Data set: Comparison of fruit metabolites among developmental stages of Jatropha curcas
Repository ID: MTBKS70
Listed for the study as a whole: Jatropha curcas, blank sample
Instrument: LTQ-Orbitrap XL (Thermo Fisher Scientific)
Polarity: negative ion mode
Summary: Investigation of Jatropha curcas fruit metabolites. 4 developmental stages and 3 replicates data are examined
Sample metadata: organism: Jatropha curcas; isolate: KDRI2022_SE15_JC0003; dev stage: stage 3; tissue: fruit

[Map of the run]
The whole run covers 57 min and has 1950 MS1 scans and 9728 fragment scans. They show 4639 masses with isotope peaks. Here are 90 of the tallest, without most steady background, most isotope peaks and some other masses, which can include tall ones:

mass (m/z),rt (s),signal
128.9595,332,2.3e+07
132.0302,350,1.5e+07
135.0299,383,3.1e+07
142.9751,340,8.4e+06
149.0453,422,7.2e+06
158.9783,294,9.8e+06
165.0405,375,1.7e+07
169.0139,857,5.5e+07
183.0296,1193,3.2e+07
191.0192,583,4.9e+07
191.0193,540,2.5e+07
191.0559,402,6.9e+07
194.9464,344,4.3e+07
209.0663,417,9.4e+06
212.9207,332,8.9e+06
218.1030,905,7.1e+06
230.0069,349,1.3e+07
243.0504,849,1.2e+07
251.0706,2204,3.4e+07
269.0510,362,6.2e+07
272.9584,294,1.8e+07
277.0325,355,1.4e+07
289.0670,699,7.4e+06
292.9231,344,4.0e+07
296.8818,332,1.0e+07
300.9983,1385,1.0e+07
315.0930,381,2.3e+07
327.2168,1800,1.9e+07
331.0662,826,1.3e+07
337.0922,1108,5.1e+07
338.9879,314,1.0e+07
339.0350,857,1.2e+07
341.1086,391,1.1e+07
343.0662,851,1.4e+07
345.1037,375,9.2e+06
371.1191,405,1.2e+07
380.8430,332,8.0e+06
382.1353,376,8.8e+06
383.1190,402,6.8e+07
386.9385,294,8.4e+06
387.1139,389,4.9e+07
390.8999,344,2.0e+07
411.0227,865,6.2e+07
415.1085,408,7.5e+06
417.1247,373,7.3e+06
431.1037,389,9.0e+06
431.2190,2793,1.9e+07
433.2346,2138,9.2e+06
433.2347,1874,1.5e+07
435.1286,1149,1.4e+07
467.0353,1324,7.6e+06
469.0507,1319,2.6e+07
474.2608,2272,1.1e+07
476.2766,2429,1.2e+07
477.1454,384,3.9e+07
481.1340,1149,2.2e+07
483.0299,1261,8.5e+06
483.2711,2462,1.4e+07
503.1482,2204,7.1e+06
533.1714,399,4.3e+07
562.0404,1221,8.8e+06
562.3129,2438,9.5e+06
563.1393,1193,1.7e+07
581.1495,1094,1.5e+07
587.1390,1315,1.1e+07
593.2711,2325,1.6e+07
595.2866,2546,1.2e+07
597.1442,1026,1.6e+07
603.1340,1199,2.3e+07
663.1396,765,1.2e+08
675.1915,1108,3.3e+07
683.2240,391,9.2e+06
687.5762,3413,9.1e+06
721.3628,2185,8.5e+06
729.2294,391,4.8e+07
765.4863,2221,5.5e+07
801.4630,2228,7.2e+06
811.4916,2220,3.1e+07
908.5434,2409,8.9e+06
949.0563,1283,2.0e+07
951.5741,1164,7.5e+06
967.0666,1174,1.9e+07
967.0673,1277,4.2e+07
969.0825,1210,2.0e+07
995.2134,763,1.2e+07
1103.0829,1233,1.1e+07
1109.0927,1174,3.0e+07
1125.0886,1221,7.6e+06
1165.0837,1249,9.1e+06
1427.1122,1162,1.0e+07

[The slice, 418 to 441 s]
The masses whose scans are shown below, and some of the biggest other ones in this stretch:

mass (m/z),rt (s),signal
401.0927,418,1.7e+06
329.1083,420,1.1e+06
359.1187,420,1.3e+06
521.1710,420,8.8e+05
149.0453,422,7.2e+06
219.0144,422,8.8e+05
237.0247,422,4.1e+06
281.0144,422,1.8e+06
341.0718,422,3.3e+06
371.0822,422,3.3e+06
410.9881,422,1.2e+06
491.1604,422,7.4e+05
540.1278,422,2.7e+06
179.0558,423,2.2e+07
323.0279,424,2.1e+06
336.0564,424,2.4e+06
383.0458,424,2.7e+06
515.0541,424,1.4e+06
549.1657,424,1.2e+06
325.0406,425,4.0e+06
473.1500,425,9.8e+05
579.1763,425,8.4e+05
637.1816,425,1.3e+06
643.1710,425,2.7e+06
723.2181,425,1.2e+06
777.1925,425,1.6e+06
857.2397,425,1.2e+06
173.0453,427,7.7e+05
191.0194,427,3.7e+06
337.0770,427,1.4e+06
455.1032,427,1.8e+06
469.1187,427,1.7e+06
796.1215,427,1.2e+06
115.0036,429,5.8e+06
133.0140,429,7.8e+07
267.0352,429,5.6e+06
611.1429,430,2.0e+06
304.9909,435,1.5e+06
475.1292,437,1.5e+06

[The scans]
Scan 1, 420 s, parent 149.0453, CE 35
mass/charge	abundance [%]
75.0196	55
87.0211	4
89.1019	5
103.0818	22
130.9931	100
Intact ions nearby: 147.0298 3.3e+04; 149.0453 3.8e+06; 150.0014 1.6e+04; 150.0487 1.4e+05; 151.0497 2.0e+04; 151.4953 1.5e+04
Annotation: Ion formula probably C5H9O5-. This scan alone may not settle the call. Much of the strong signal is not assigned to this ion.

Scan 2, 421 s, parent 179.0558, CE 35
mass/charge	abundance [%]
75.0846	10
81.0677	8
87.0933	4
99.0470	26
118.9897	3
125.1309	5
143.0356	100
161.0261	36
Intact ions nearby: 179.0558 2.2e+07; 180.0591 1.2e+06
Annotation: Ion formula probably C6H11O6-. Estimated probability 0.78.
Peak formulas, by exact mass:
m/z 143.0356 C6H7O4-
Candidates for C6H12O6 [M-H]-, with the chance of each:
3-deoxy-arabino-hexonic acid, O=C(O)C(O)CC(O)C(O)CO 0.25
hex-4-ene-1,1,1,2,3,3-hexol, CC=CC(O)(O)C(O)C(O)(O)O 0.04
1,3-Dihydroxyacetone dimer, OCC1(O)COC(O)(CO)CO1 0.04
none of these 0.67

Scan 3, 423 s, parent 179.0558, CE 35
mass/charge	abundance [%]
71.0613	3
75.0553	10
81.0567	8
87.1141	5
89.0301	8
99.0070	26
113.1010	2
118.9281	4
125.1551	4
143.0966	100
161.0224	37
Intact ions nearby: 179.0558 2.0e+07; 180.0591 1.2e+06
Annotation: Ion formula probably C6H11O6-. This scan alone may not settle the call. Much of the strong signal is not assigned to this ion.

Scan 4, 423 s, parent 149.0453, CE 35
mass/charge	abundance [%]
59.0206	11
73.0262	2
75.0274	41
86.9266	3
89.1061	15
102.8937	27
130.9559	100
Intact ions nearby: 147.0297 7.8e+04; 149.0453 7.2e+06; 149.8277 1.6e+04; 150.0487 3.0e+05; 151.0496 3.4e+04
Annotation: Ion formula probably C5H9O5-. This scan alone may not settle the call. Much of the strong signal is not assigned to this ion.

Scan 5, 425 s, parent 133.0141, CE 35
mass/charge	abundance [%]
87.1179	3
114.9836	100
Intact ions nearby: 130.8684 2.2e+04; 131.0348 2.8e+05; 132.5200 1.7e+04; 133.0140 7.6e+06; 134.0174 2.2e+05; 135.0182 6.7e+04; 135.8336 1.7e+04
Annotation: Ion formula probably C4H5O5-. This scan alone may not settle the call. Much of the strong signal is not assigned to this ion.

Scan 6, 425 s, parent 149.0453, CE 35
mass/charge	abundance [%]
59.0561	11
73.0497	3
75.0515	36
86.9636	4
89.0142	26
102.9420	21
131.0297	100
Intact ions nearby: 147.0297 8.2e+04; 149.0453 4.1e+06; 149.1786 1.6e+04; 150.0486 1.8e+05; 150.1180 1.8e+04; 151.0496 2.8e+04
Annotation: Ion formula probably C5H9O5-. This scan alone may not settle the call. Much of the strong signal is not assigned to this ion.

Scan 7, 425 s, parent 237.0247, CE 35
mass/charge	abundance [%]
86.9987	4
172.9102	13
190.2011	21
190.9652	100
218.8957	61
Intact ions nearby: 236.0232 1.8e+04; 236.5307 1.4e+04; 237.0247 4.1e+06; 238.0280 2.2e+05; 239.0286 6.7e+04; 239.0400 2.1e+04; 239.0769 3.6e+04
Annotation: Likely inorganic or metal-containing ion. Estimated probability 0.65.

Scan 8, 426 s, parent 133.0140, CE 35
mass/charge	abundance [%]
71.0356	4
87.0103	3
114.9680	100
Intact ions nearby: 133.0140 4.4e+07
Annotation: Ion formula probably C4H5O5-. This scan alone may not settle the call. Much of the strong signal is not assigned to this ion.

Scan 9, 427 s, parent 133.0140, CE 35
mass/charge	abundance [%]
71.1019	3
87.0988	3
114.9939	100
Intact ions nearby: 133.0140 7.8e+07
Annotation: Ion formula probably C4H5O5-. This scan alone may not settle the call. Much of the strong signal is not assigned to this ion.

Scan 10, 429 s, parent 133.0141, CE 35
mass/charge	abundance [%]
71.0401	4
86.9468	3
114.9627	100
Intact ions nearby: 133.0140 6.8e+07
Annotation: Ion formula probably C4H5O5-. This scan alone may not settle the call. Much of the strong signal is not assigned to this ion.

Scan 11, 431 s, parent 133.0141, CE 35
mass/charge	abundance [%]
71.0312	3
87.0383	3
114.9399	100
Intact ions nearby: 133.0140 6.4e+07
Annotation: Ion formula probably C4H5O5-. Much of the strong signal is not assigned to this ion.

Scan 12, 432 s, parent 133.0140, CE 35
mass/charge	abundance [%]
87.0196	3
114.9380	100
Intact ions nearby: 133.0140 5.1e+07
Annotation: Ion formula probably C4H5O5-. This scan alone may not settle the call. Much of the strong signal is not assigned to this ion.

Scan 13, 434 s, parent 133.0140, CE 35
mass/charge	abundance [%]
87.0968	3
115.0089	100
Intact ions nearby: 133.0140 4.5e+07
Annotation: Ion formula probably C4H5O5-. This scan alone may not settle the call. Much of the strong signal is not assigned to this ion.

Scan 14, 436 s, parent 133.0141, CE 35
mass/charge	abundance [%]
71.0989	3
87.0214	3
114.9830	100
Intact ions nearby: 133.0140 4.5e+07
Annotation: Ion formula probably C4H5O5-. This scan alone may not settle the call. Much of the strong signal is not assigned to this ion.

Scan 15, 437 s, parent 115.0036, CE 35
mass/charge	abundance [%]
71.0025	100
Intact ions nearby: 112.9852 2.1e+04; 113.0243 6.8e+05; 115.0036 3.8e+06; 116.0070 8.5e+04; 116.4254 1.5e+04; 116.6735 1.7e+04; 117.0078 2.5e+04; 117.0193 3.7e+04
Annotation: Ion formula probably C4H3O4-. This ion alone may not settle the call. Much of the strong signal is not assigned to this ion.

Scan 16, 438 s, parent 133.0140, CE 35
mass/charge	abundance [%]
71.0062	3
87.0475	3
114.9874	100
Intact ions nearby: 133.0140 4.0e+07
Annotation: Ion formula probably C4H5O5-. This scan alone may not settle the call. Much of the strong signal is not assigned to this ion.

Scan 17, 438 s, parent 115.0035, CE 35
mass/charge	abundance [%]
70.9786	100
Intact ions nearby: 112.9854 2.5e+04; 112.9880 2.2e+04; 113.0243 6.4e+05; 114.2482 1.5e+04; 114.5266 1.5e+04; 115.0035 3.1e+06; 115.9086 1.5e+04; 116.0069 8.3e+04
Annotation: Ion formula probably C4H3O4-. This ion alone may not settle the call. Much of the strong signal is not assigned to this ion.

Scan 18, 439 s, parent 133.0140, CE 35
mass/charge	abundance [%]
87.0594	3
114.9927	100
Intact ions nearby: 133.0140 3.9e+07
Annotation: Ion formula probably C4H5O5-. This scan alone may not settle the call. Much of the strong signal is not assigned to this ion.

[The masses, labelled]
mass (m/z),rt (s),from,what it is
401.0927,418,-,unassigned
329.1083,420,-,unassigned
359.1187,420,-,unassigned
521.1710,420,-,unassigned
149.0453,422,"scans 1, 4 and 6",tentatively C5H9O5- (the spectrum may be mixed)
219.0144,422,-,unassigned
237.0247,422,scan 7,probably an inorganic or metal-containing ion
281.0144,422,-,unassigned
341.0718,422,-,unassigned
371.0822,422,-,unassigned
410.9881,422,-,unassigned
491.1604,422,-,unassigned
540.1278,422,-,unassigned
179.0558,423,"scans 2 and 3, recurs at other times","tentatively C6H11O6- (perhaps background, or a peak's tail)"
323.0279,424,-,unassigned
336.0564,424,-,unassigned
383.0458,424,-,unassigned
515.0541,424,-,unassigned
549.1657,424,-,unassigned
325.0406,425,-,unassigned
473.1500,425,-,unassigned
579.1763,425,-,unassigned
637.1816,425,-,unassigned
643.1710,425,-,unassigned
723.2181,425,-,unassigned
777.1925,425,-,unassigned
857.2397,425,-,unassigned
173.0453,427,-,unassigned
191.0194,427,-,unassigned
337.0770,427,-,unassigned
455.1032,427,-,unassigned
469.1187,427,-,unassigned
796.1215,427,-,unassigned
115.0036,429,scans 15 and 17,tentatively C4H3O4- (the spectrum may be mixed)
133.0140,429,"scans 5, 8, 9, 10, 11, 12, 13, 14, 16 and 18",tentatively C4H5O5- (the spectrum may be mixed)
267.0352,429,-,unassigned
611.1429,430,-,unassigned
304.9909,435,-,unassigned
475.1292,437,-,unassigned